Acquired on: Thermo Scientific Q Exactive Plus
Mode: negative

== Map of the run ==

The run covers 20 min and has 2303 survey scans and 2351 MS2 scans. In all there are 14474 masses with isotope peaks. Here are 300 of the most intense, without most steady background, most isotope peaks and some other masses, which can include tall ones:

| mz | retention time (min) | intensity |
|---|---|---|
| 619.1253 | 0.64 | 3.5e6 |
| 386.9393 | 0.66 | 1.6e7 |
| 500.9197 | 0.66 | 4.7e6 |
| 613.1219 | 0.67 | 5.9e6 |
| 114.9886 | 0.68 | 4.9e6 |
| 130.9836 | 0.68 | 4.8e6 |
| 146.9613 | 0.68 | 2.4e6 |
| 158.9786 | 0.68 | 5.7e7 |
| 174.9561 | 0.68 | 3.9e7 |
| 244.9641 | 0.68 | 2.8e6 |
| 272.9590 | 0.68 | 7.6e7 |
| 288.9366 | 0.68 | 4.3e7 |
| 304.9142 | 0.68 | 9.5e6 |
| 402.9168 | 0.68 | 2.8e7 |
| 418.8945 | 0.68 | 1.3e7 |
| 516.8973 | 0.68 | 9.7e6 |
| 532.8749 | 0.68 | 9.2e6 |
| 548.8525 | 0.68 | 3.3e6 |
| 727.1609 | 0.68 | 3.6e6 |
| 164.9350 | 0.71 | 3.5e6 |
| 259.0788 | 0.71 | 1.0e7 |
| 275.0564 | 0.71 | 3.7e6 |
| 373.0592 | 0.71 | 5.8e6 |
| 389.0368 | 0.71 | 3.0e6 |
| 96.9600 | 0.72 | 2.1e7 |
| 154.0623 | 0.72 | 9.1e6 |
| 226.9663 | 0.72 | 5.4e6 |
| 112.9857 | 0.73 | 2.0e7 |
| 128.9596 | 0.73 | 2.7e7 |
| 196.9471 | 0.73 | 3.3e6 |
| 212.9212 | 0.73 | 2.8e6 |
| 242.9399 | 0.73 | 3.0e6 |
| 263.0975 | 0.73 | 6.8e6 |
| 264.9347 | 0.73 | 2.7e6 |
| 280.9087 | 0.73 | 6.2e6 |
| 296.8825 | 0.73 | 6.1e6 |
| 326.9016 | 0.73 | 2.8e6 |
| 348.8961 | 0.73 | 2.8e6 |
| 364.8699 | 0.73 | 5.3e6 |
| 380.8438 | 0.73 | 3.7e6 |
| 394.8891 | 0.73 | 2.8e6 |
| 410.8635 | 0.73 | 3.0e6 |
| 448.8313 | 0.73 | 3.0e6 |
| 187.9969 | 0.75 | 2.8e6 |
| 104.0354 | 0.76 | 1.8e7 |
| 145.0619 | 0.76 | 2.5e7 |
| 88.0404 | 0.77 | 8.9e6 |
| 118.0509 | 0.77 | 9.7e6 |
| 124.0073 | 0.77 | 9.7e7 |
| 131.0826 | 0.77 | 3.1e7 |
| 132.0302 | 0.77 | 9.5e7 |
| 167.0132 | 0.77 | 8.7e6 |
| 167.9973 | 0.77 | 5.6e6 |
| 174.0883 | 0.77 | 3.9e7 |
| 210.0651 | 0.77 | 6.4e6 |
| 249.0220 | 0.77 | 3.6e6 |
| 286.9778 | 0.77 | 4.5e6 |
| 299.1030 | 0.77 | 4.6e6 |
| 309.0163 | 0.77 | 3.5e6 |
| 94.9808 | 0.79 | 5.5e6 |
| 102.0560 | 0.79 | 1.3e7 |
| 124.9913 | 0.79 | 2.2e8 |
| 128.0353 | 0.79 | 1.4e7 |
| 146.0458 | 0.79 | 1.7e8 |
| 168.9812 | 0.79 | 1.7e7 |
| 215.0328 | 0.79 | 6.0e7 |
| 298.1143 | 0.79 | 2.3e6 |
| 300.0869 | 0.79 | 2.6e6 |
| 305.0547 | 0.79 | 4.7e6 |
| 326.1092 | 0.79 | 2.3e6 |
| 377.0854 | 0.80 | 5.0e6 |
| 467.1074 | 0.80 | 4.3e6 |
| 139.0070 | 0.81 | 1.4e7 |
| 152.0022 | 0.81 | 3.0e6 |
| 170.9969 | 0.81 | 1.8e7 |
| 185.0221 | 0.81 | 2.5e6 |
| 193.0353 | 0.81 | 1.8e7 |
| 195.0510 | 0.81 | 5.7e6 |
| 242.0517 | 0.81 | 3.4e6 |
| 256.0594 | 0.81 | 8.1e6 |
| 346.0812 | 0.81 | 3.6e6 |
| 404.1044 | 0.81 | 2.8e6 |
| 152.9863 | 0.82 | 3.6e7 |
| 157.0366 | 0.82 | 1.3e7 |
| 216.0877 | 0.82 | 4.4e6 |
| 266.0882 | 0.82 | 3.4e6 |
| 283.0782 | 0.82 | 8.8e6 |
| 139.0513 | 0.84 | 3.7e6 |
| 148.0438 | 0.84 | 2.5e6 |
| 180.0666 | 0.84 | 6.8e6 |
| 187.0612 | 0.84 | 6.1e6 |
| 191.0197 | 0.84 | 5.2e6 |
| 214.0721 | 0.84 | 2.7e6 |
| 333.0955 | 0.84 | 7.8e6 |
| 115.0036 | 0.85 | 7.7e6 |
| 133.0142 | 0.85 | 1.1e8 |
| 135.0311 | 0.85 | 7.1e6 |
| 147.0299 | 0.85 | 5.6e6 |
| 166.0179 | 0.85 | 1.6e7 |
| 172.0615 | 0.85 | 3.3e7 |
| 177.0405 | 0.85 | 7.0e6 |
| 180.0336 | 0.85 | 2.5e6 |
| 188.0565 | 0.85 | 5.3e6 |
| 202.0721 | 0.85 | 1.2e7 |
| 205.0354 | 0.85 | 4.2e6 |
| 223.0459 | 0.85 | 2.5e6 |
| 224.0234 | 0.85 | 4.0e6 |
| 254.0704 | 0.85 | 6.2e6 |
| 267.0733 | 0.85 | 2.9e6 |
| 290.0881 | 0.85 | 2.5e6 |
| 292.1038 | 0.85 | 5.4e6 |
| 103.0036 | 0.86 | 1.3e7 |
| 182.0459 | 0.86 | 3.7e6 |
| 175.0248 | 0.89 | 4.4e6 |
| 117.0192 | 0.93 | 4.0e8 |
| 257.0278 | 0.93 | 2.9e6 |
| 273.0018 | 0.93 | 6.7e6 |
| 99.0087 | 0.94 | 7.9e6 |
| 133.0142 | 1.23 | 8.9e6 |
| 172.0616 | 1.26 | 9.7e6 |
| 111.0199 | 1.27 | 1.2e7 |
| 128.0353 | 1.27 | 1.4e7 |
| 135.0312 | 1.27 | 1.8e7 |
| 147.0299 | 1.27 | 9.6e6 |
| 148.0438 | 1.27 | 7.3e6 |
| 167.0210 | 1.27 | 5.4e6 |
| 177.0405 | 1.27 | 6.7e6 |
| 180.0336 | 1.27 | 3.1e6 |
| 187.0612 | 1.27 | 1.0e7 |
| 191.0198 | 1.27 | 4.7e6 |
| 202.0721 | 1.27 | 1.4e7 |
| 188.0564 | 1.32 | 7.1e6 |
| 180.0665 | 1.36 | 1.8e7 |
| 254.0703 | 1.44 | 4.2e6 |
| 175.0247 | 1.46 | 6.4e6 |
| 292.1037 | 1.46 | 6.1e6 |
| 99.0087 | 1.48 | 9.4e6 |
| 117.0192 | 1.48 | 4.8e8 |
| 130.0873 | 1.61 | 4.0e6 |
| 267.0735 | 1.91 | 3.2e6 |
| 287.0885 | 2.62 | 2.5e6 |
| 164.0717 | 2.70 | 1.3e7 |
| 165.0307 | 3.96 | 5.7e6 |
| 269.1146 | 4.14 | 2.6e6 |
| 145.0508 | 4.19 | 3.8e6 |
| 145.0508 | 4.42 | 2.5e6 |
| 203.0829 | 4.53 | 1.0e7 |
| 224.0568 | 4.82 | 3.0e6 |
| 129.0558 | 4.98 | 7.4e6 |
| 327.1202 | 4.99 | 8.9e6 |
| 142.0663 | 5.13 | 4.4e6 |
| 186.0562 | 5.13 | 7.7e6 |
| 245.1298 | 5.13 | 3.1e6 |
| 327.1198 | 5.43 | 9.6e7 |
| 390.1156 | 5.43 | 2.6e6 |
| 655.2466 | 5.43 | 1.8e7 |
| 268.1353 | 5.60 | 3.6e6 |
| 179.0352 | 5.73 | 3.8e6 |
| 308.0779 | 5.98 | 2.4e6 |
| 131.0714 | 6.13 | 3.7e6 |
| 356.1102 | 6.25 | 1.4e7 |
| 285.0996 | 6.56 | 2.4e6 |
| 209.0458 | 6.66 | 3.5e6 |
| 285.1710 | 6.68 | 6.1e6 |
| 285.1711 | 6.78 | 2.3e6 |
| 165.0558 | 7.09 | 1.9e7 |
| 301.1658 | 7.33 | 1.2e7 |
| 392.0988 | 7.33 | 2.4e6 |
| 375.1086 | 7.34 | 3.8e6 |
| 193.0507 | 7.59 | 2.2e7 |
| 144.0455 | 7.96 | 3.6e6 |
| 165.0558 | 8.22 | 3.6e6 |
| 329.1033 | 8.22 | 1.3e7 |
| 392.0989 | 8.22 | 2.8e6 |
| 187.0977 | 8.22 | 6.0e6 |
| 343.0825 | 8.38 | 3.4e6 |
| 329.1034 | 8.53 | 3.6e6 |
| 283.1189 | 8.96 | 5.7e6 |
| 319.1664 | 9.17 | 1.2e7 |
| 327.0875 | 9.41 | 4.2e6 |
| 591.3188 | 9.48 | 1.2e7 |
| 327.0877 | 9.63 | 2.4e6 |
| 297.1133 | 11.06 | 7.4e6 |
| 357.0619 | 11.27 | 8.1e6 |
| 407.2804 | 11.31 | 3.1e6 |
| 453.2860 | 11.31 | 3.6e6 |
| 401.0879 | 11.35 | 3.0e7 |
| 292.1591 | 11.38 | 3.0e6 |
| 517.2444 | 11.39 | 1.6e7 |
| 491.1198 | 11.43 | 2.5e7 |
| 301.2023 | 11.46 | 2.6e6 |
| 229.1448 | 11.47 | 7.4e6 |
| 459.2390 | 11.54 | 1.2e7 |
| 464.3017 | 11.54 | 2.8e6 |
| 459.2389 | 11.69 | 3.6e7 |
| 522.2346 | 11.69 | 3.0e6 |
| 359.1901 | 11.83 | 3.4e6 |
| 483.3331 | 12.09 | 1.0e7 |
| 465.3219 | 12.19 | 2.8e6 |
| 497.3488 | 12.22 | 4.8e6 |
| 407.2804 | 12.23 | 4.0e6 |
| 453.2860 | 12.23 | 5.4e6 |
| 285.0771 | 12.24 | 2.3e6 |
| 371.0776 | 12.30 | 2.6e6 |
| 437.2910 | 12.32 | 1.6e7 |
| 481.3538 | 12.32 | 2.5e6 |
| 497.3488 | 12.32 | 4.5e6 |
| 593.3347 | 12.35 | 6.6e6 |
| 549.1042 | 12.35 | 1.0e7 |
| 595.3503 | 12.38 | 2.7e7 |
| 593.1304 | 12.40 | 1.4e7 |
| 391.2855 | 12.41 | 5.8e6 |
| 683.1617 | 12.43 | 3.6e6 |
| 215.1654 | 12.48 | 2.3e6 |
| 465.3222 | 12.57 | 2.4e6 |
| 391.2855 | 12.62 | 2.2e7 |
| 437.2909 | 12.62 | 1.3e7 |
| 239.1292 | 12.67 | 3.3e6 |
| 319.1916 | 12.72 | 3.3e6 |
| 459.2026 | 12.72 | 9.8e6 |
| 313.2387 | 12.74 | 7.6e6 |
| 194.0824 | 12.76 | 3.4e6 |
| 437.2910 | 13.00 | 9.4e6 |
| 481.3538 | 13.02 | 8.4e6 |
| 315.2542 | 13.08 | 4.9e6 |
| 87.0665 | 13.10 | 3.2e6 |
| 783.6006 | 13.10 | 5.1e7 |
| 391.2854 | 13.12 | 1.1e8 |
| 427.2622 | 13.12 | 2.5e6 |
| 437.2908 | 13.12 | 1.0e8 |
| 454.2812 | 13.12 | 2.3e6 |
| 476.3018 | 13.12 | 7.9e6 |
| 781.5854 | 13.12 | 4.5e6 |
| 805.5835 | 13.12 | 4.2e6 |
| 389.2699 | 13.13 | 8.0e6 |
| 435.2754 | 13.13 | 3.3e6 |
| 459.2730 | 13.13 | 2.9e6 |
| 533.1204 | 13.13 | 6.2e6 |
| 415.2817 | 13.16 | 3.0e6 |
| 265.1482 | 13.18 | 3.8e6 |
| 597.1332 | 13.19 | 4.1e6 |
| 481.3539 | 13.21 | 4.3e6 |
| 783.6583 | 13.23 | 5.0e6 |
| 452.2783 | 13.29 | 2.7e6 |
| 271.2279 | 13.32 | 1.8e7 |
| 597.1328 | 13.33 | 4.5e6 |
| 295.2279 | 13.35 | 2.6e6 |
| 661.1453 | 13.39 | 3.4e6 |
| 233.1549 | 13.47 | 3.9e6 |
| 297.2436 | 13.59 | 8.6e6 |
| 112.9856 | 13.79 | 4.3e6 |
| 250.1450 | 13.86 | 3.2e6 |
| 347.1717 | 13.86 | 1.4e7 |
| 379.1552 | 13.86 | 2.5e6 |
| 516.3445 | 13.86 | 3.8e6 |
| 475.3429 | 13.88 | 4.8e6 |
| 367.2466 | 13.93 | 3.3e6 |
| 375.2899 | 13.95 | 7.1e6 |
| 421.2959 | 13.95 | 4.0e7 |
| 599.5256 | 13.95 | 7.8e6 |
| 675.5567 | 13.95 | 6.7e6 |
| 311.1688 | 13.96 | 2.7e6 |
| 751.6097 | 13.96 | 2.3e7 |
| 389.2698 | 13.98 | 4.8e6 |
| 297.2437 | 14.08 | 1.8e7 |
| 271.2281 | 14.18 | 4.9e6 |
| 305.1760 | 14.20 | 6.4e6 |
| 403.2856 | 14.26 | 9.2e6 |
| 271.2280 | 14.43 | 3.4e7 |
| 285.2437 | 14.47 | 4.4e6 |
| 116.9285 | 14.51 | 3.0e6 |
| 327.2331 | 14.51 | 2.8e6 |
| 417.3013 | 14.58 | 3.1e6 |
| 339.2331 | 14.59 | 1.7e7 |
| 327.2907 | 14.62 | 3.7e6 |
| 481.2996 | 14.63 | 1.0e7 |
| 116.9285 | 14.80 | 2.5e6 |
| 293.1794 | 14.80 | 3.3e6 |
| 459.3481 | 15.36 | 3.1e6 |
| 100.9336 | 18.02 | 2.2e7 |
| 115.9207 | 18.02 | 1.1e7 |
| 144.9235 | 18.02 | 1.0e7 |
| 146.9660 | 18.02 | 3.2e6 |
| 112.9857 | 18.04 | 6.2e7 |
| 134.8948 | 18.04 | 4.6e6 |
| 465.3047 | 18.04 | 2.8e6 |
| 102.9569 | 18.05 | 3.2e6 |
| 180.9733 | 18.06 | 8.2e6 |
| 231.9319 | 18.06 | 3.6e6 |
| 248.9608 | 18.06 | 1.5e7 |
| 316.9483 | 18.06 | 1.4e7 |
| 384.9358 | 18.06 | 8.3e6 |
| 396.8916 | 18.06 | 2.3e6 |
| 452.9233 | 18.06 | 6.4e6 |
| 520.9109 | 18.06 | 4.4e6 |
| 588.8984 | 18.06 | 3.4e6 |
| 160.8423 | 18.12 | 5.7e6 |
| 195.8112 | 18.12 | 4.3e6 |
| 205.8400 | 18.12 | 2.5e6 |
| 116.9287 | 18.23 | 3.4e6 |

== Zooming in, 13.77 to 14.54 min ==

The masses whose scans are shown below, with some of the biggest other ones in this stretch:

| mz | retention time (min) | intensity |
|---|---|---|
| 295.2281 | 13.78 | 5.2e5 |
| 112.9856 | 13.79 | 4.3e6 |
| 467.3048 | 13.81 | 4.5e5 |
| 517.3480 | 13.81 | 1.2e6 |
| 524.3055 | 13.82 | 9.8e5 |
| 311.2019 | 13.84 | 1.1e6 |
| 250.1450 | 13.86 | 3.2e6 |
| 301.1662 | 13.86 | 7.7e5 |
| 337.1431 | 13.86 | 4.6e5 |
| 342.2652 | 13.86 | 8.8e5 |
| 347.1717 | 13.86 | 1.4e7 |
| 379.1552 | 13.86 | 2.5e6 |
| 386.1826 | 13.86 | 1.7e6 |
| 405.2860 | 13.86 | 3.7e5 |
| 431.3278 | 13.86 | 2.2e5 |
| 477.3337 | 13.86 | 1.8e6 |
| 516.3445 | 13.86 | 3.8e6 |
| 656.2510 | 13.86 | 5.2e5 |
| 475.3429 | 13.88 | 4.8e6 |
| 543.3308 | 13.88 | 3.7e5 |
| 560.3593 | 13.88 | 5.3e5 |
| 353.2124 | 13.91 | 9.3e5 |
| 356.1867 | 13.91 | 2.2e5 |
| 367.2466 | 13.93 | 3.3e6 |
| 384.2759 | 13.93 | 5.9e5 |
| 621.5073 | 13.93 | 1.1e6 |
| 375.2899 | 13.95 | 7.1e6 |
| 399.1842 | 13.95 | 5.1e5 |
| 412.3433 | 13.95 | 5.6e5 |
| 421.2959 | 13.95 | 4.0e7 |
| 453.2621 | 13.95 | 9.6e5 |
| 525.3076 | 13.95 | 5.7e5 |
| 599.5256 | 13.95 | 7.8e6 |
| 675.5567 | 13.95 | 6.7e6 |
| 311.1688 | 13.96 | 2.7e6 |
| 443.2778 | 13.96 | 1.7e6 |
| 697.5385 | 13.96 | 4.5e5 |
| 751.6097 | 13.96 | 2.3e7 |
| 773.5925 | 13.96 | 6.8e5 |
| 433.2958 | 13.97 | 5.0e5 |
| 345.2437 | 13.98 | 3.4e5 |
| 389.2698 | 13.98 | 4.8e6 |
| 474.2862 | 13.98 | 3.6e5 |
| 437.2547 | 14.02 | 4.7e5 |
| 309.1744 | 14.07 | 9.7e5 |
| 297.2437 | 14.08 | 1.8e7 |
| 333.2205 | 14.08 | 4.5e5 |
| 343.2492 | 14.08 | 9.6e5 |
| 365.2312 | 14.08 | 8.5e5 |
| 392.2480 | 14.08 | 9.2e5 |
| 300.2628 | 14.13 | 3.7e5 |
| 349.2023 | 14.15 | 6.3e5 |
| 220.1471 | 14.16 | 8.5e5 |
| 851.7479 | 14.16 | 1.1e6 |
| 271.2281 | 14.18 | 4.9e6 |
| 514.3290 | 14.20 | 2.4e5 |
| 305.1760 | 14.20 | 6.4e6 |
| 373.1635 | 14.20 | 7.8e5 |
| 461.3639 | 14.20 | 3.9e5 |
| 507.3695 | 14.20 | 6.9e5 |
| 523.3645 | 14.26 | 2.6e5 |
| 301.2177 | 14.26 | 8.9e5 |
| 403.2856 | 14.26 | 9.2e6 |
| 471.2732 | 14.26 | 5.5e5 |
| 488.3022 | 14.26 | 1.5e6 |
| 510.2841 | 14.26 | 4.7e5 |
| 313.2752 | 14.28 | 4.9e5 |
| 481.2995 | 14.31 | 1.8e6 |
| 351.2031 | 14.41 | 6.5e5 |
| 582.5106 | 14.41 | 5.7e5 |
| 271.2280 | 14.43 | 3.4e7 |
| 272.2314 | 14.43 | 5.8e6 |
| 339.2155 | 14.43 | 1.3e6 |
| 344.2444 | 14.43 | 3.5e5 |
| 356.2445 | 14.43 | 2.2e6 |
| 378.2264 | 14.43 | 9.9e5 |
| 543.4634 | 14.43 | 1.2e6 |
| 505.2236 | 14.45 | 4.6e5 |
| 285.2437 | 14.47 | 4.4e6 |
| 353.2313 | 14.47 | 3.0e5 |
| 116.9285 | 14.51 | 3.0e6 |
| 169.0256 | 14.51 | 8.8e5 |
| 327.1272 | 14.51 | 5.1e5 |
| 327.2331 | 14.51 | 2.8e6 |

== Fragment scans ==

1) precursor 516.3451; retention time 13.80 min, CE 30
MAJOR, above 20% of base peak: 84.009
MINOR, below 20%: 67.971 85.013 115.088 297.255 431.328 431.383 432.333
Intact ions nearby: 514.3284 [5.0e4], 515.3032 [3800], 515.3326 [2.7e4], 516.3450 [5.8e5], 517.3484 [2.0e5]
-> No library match. Tentative formulas, best first: C29H46N3O5-, score 0.74. If right, neutral C29H47N3O5, [M-H]-. Under C29H46N3O5-: assigned product ions: 431.328 C26H43N2O3-, 297.255 C17H33N2O2-, 115.088 C5H11N2O-, 84.009 C3H2NO2-.

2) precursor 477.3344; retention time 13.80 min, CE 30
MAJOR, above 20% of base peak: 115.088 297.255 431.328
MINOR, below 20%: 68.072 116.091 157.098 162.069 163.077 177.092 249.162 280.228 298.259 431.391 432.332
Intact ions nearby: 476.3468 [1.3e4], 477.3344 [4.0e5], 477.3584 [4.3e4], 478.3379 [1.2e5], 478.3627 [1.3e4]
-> Tentative composition C27H45N2O5-.
Peaks:
- 431.328 C26H43N2O3- loss of CH2O2
- 297.255 C17H33N2O2-
- 177.092 C11H13O2-
- 163.077 C10H11O2-
- 115.088 C5H11N2O-

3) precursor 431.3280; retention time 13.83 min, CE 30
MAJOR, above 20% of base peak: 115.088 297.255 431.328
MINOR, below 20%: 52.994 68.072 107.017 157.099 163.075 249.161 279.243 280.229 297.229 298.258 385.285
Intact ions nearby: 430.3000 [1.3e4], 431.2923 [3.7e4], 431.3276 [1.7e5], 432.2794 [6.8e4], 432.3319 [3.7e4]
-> Tentative composition C26H43N2O3-. Another ion of the same compound would help confirm this.
Peaks:
- 431.328 C26H43N2O3- (precursor)
- 385.285 C24H37N2O2- loss of C2H6O
- 297.255 C17H33N2O2-
- 249.161 C14H21N2O2-
- 115.088 C5H11N2O-

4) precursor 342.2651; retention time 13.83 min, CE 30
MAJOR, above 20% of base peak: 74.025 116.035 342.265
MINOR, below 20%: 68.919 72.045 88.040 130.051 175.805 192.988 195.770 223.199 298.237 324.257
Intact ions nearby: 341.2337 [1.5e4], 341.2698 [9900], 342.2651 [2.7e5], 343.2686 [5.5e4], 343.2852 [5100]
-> Ion C19H36NO4-, likely [M-H]- of C19H37NO4; structure open. Class: Carboxylic acids and derivatives.
Peaks:
- 342.265 C19H36NO4- (precursor)
- 116.035 C4H6NO3-
- 88.040 C3H6NO2-
- 74.025 C2H4NO2-
- 72.045 C3H6NO-

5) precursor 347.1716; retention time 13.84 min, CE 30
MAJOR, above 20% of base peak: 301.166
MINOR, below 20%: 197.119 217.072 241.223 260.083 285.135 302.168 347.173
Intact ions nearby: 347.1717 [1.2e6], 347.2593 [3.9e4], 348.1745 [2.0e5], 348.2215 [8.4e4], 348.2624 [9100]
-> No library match. Tentative formulas, best first: C17H23N4O4-, score 0.09. Losses from the precursor: CH2O2 to 301.166.

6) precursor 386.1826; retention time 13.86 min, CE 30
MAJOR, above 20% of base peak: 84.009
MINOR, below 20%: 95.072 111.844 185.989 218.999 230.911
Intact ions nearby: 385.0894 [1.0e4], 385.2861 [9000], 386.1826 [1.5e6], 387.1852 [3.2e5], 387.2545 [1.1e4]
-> Tentative composition C18H28NO8-.
Peaks:
- 84.009 C3H2NO2-

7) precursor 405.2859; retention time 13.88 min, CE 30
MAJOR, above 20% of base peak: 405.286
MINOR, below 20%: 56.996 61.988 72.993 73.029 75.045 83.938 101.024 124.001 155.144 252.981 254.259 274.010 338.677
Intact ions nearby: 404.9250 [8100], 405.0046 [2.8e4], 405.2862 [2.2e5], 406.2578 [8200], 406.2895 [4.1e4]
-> Composition C21H41O7-; not identified further. Class: Carboxylic acids and derivatives.
Peaks:
- 405.286 C21H41O7- (precursor)
- 155.144 C10H19O-
- 101.024 C4H5O3-
- 75.045 C3H7O2-
- 73.029 C3H5O2-
- 72.993 C2HO3-

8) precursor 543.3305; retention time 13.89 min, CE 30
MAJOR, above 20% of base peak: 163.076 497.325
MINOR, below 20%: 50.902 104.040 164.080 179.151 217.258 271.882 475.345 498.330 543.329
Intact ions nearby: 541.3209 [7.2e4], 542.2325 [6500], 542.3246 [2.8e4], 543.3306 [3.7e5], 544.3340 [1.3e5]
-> Tentative composition C30H48NaO7-. Another ion of the same compound would help confirm this.
Peaks:
- 543.329 C30H48NaO7- (precursor)
- 497.325 C29H46NaO5- loss of CH2O2
- 163.076 C10H11O2-

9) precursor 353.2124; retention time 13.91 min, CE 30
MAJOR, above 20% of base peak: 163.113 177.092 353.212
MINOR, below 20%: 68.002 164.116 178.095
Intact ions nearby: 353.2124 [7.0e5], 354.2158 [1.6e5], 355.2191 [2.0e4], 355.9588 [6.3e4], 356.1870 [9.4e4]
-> Ion C23H29O3-, likely [M-H]- of C23H30O3; structure open. Class: Benzene and substituted derivatives.
Peaks:
- 353.212 C23H29O3- (precursor)
- 177.092 C11H13O2-
- 163.113 C11H15O-
Chance of each structure for C23H30O3 [M-H]-:
- 0.10 Cc1cc(Cc2cc(C)cc(C(C)(C)C=O)c2O)c(O)c(C(C)(C)C)c1 (in silico)
- 0.09 Cc1cc(C(C)(C)C)cc(Cc2cc(C(C)(C)C)cc(C=O)c2O)c1O
- 0.04 Cc1cc(Cc2cc(C=O)cc(C(C)(C)C)c2O)c(O)c(C(C)(C)C)c1 (in silico)
- 0.03 bis(3-tert-butyl-2-hydroxy-5-methylphenyl)methanone, Cc1cc(C(=O)c2cc(C)cc(C(C)(C)C)c2O)c(O)c(C(C)(C)C)c1
- 0.74 not listed

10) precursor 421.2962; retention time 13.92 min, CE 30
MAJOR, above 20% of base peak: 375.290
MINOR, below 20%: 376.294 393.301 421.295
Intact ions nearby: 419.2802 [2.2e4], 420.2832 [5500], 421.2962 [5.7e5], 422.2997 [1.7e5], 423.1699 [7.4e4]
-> Composition C25H41O5-; not identified further.
Peaks:
- 421.295 C25H41O5- (precursor)
- 375.290 C24H39O3- loss of CH2O2

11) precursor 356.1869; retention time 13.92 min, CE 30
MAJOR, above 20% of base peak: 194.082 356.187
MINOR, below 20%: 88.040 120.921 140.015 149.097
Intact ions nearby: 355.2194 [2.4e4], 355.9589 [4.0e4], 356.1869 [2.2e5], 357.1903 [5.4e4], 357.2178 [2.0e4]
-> Tentative composition C21H26NO4-.
Peaks:
- 356.187 C21H26NO4- (precursor)
- 194.082 C10H12NO3-
- 149.097 C10H13O-
- 88.040 C3H6NO2-

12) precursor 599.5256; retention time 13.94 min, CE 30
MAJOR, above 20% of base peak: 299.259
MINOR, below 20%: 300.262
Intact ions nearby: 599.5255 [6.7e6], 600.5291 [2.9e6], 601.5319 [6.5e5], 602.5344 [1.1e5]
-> Composition C36H71O6-; not identified further. Class: Fatty Acyls.
Peaks:
- 299.259 C18H35O3-

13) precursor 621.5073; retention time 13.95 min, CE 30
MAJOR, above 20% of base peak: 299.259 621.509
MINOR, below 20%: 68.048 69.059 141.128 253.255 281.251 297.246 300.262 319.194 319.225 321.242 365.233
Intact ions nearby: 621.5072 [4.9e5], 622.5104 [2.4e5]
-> Composition C36H70NaO6-; not identified further. Another ion of the same compound would help confirm this.
Peaks:
- 621.509 C36H70NaO6- (precursor)
- 321.242 C20H33O3-
- 319.225 C18H32NaO3-
- 299.259 C18H35O3-

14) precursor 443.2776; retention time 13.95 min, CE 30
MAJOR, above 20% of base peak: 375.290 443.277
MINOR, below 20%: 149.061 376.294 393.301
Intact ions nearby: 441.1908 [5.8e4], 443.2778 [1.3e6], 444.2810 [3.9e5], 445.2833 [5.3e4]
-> Elutes with scan 10, and together they fit one molecule, C24H40O3, as [M+HCOO]- there and [M-H+HCOONa]- here. That would make the ion C25H40NaO5-.
Peaks:
- 443.277 C25H40NaO5- (precursor)
- 375.290 C24H39O3- loss of CHNaO2
- 149.061 C9H9O2-

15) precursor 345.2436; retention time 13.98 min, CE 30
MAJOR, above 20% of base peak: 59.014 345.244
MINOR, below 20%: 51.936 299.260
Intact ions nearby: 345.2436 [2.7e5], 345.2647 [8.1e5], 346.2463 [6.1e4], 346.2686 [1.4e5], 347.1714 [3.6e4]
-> Tentative composition C22H33O3-. The spectrum may be mixed.
Peaks:
- 345.244 C22H33O3- (precursor)
- 59.014 C2H3O2-

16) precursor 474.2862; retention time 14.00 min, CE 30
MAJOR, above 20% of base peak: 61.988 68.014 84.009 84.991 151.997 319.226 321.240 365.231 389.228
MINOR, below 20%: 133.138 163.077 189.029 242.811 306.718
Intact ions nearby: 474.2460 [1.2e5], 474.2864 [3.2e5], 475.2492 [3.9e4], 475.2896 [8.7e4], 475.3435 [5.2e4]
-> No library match. Formula: undetermined.

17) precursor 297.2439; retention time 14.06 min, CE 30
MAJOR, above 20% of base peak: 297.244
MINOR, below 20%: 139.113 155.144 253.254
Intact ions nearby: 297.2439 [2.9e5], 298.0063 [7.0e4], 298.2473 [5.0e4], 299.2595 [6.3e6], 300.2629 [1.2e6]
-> Composition C18H33O3-; not identified further.
Peaks:
- 297.244 C18H33O3- (precursor)
- 253.254 C17H33O- loss of CO2
- 155.144 C10H19O-
- 139.113 C9H15O-

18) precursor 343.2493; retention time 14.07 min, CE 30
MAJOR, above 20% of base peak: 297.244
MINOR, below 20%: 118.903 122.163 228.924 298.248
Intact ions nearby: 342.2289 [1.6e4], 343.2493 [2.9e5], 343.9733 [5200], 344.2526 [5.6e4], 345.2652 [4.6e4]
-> Comes out with scan 17, and together they fit one molecule, C18H34O3, as [M-H]- there and [M+HCOO]- here. The ion is then C19H35O5-.
Peaks:
- 297.244 C18H33O3- loss of CH2O2

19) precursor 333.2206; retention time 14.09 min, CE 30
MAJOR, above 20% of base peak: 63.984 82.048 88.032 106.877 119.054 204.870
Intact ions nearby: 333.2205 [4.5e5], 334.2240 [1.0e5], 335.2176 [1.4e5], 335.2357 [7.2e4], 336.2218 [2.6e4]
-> Appears at about the same time as scan 17, and together they fit one molecule, C18H34O3, as [M-H]- there and [M+Cl]- here. That would make the ion C18H34ClO3-.

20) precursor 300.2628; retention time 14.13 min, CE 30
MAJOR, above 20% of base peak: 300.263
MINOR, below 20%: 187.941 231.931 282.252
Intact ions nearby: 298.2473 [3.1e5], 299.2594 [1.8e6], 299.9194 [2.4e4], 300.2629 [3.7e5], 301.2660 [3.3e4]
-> Composition C18H35O3-; not identified further. What was isolated is the M+1 isotope of that ion.

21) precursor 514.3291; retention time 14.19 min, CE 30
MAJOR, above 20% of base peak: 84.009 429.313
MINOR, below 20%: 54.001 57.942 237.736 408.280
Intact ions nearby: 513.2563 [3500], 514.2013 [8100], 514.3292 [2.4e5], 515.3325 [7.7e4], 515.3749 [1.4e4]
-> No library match. Tentative formulas, best first: C27H49NO6P-, score 0.23.

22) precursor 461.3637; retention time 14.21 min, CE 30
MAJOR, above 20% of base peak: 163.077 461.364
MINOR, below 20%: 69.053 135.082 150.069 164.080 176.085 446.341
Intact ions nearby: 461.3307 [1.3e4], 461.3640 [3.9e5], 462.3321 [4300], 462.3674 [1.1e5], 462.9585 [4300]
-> [M-H]- of C29H50O4; a weak lead is Cc1c(C)c2c(c(C)c1O)CCC(C)(CCCC(C)CCCC(C)(O)CCCC(C)(C)O)O2 or something close to it. Class: Prenol lipids.
Peaks:
- 461.364 C29H49O4- (precursor)
- 163.077 C10H11O2-
Chance of each structure for C29H50O4 [M-H]-:
- 0.17 Cc1c(C)c2c(c(C)c1O)CCC(C)(CCCC(C)CCCC(C)(O)CCCC(C)(C)O)O2
- 0.12 Cc1c(C)c2c(c(C)c1O)CC(OO)C(C)(CCCC(C)CCCC(C)CCCC(C)C)O2
- 0.09 CC1=C(C)C(=O)C(CCC(C)(O)CCCC(C)CCCC(C)CCCC(C)CO)=C(C)C1=O
- 0.62 not listed

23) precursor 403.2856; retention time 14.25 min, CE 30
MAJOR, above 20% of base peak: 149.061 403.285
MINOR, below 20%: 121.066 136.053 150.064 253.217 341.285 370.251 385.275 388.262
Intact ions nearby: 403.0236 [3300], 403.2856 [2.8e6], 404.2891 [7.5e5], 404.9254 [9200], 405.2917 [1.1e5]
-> [M-H]- of C25H40O4; a weak lead is 11'-Carboxy-gamma-chromanol, Cc1c(O)cc2c(c1C)OC(C)(CCCC(C)CCCC(C)CCC(=O)O)CC2 or something close to it. Class: Prenol lipids.
Peaks:
- 403.285 C25H39O4- (precursor)
- 385.275 C25H37O3- loss of H2O
- 253.217 C16H29O2-
- 149.061 C9H9O2-
- 136.053 C8H8O2-•

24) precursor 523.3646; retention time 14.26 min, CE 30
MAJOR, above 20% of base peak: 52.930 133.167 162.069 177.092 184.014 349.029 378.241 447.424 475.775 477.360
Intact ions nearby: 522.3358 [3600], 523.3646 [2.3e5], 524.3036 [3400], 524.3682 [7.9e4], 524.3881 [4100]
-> Composition C30H51O7-; not identified further.

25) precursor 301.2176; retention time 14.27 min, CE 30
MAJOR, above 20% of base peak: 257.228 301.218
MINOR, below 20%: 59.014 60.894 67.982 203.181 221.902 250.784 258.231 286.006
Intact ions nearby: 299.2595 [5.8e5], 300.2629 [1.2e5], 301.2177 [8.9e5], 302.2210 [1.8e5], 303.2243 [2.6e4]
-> A weak lead: FA 20:5, C20H30O2, [M-H]-.
Peaks:
- 301.218 C20H29O2- (precursor)
- 257.228 C19H29- loss of CO2
- 203.181 C15H23- loss of C5H6O2
- 59.014 C2H3O2-

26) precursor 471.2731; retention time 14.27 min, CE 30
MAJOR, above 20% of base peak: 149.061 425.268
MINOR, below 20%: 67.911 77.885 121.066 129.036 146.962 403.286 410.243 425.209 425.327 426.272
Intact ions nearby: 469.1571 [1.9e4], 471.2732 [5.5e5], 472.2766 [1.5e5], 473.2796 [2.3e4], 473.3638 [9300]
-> Elutes with scan 23, and the two masses fit one molecule, C25H40O4, as [M-H]- there and [M-H+HCOONa]- here. So this ion is probably C26H40NaO6-.
Peaks:
- 425.268 C25H38NaO4- loss of CH2O2
- 149.061 C9H9O2-

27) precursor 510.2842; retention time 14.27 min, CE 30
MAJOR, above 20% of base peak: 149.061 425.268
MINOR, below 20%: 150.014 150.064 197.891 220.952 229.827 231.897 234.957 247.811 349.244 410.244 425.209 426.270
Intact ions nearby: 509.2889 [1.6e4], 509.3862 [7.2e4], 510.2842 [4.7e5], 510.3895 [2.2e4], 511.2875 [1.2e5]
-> Tentative composition C28H41NNaO6-. Another ion of the same compound would help confirm this.
Peaks:
- 425.268 C25H38NaO4- loss of C3H3NO2
- 149.061 C9H9O2-

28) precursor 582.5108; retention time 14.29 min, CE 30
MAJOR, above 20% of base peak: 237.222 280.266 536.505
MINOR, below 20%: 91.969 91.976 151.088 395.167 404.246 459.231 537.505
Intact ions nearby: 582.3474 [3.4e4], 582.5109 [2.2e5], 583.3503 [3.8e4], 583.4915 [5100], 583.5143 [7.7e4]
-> Composition C35H68NO5-; not identified further. Class: Sphingolipids. This scan alone may not settle the call.
Peaks:
- 536.505 C34H66NO3- loss of CH2O2
- 237.222 C16H29O-

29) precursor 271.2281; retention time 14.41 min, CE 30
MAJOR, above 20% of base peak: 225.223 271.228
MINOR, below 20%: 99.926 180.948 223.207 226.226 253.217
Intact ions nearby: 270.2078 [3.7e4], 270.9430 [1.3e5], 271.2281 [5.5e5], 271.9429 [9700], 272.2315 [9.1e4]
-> Composition C16H31O3-; not identified further. Class: Fatty Acyls.
Peaks:
- 271.228 C16H31O3- (precursor)
- 225.223 C15H29O- loss of CH2O2

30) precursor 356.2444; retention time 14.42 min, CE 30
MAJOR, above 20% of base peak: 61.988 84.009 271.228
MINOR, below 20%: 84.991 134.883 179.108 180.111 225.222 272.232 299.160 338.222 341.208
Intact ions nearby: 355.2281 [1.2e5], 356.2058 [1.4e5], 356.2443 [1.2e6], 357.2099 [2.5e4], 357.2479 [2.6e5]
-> Precursor ion composition C19H34NO5-; no structure assigned.
Peaks:
- 271.228 C16H31O3- loss of C3H3NO2
- 225.222 C15H29O-
- 84.009 C3H2NO2-

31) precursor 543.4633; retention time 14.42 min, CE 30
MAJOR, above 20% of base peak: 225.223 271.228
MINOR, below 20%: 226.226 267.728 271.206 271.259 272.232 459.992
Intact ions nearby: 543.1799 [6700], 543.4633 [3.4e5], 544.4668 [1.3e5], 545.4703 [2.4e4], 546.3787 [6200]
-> Elutes with scan 29, and together they fit one molecule, C16H32O3, as [M-H]- there and [2M-H]- here. So this ion is probably C32H63O6-.
Peaks:
- 271.228 C16H31O3-
- 225.223 C15H29O-

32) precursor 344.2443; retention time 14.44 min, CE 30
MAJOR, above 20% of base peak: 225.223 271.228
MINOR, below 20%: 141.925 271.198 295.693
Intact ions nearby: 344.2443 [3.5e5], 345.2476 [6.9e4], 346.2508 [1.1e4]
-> Composition C18H34NO5-; not identified further.
Peaks:
- 271.228 C16H31O3- loss of C2H3NO2
Chance of each structure for C16H31NO3 [M+CH3COO]-:
- 0.11 Gly-C14:0, CCCCCCCCCCCCCC(=O)NCC(=O)O
- 0.89 not listed

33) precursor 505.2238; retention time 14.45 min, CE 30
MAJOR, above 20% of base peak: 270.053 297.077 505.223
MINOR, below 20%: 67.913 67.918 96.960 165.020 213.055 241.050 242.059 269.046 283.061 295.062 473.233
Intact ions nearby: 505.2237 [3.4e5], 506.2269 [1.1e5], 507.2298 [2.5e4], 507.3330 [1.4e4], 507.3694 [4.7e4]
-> Ion C30H33O7-, likely [M-H]- of C30H34O7; structure open.
Peaks:
- 505.223 C30H33O7- (precursor)
- 297.077 C17H13O5-
- 283.061 C16H11O5-
- 270.053 C15H10O5-•
- 242.059 C14H10O4-•
- 241.050 C14H9O4-
- 213.055 C13H9O3-
- 165.020 C8H5O4-

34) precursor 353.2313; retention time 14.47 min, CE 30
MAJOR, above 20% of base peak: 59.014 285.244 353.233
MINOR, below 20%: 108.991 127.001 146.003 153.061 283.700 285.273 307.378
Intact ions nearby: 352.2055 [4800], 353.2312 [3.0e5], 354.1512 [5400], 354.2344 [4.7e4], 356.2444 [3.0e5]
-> Tentative composition C20H33O5-.
Peaks:
- 353.233 C20H33O5- (precursor)
- 59.014 C2H3O2-

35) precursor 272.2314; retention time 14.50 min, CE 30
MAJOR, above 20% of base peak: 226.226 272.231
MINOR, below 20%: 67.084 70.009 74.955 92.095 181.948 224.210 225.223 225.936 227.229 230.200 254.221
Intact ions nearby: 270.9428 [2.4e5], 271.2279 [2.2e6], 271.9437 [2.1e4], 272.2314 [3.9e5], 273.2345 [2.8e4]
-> Composition C16H31O3-; not identified further. What was isolated is the M+1 isotope of that ion.

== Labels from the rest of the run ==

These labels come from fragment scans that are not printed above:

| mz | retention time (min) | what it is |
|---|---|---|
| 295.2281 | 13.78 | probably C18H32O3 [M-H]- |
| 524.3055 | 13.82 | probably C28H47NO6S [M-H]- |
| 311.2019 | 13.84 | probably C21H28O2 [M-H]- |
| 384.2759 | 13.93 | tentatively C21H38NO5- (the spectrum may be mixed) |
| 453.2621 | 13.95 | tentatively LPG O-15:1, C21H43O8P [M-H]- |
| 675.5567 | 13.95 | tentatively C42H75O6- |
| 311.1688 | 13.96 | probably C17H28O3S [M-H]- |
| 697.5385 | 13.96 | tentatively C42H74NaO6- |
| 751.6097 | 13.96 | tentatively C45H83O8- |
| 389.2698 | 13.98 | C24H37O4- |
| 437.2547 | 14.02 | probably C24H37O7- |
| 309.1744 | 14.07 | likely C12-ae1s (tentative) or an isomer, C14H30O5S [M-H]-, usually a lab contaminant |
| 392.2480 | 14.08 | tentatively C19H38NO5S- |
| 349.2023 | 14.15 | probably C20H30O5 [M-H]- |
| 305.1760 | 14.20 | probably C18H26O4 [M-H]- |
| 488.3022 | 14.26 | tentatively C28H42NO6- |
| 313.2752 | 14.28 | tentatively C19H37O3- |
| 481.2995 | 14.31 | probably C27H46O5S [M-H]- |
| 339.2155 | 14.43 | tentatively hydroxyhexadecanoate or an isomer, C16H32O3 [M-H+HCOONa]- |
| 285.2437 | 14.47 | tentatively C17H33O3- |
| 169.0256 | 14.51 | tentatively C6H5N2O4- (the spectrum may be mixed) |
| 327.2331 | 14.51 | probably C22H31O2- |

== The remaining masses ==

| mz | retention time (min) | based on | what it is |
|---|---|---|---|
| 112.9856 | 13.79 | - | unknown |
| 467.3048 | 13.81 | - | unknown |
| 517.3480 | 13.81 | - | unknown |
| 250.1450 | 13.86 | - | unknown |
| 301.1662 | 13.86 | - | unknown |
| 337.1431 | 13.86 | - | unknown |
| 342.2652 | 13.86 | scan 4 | probably C19H37NO4 [M-H]- |
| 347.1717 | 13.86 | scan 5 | unknown |
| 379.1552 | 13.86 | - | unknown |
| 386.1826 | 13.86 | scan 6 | tentatively C18H28NO8- |
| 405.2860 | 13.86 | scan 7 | C21H41O7- |
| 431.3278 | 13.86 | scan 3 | tentatively C26H43N2O3- |
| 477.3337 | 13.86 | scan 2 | tentatively C27H45N2O5- |
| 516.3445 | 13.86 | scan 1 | unknown |
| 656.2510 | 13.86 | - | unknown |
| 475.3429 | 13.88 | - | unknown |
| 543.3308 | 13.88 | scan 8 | tentatively C30H48NaO7- |
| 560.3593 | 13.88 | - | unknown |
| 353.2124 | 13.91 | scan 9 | probably C23H30O3 [M-H]- |
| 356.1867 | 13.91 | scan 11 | tentatively C21H26NO4- |
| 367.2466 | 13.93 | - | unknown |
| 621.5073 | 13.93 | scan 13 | probably C36H70NaO6- |
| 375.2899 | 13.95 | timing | probably [M-H]- of the molecule that gives 421.2959 (C24H40O3) |
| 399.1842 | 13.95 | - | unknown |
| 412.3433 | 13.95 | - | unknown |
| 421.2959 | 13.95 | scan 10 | C25H41O5-, which with 375.2899 and 443.2778 fits [M+HCOO]- of C24H40O3 |
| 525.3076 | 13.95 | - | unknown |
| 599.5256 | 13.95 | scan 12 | C36H71O6- |
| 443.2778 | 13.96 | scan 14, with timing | probably [M-H+HCOONa]- of the molecule that gives 421.2959 (C24H40O3) |
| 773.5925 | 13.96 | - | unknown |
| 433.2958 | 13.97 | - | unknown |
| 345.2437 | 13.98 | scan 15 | tentatively C22H33O3- (the spectrum may be mixed) |
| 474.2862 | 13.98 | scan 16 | unknown |
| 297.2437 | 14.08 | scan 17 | C18H33O3-, which with 343.2492, 333.2205 and 365.2312 fits [M-H]- of C18H34O3 |
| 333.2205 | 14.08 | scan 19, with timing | probably [M+Cl]- of the molecule that gives 297.2437 (C18H34O3) |
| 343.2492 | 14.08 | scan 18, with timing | probably [M+HCOO]- of the molecule that gives 297.2437 (C18H34O3) |
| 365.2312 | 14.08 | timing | probably [M-H+HCOONa]- of the molecule that gives 297.2437 (C18H34O3) |
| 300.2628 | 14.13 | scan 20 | perhaps an isotope peak of C18H35O3- |
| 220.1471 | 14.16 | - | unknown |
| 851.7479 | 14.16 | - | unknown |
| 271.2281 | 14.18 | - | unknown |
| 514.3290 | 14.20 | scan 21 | unknown |
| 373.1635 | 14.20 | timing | probably [M-H+HCOONa]- of the molecule that gives 305.1760 (C18H26O4) |
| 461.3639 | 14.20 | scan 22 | tentatively Cc1c(C)c2c(c(C)c1O)CCC(C)(CCCC(C)CCCC(C)(O)CCCC(C)(C)O)O2 or an isomer, C29H50O4 [M-H]- |
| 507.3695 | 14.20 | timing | probably [M+HCOO]- of the molecule that gives 461.3639 (C29H50O4) |
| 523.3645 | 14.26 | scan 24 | probably C30H51O7- |
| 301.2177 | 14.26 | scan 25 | tentatively FA 20:5, C20H30O2 [M-H]- |
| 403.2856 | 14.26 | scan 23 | tentatively 11'-Carboxy-gamma-chromanol or an isomer, C25H40O4 [M-H]- |
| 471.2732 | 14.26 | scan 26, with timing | probably [M-H+HCOONa]- of the molecule that gives 403.2856 (tentatively 11'-Carboxy-gamma-chromanol or an isomer) |
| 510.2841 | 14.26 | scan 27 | tentatively C28H41NNaO6- |
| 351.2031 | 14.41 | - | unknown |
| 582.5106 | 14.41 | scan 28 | probably C35H68NO5- |
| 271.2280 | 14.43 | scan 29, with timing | probably [M-H]- of the molecule that gives 339.2155 (tentatively hydroxyhexadecanoate or an isomer) |
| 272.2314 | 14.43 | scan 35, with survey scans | probably an isotope peak of 271.2280 |
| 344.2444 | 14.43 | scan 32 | C18H34NO5- |
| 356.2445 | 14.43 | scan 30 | C19H34NO5- |
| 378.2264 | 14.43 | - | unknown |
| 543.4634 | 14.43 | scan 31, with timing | probably [2M-H]- of the molecule that gives 339.2155 (tentatively hydroxyhexadecanoate or an isomer) |
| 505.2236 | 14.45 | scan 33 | probably C30H34O7 [M-H]- |
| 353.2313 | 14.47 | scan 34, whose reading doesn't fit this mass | unknown |
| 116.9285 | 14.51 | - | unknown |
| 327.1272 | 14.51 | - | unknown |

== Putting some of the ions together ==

- At 13.95 min, 3 masses probably come from one molecule, C24H40O3: 421.2959 [M+HCOO]-, 375.2899 [M-H]- and 443.2778 [M-H+HCOONa]-.
- At 14.08 min, 4 masses probably come from one molecule, C18H34O3: 297.2437 [M-H]-, 343.2492 [M+HCOO]-, 333.2205 [M+Cl]- and 365.2312 [M-H+HCOONa]-.
- At 14.20 min, 2 masses probably come from one molecule, tentatively Cc1c(C)c2c(c(C)c1O)CCC(C)(CCCC(C)CCCC(C)(O)CCCC(C)(C)O)O2 or an isomer (C29H50O4): 461.3639 [M-H]- and 507.3695 [M+HCOO]-.
- At 14.20 min, 2 masses probably come from one molecule, C18H26O4: 305.1760 [M-H]- and 373.1635 [M-H+HCOONa]-.
- At 14.26 min, 2 masses probably come from one molecule, tentatively 11'-Carboxy-gamma-chromanol or an isomer (C25H40O4): 403.2856 [M-H]- and 471.2732 [M-H+HCOONa]-.
- At 14.43 min, 3 masses probably come from one molecule, tentatively hydroxyhexadecanoate or an isomer (C16H32O3): 339.2155 [M-H+HCOONa]-, 271.2280 [M-H]- and 543.4634 [2M-H]-.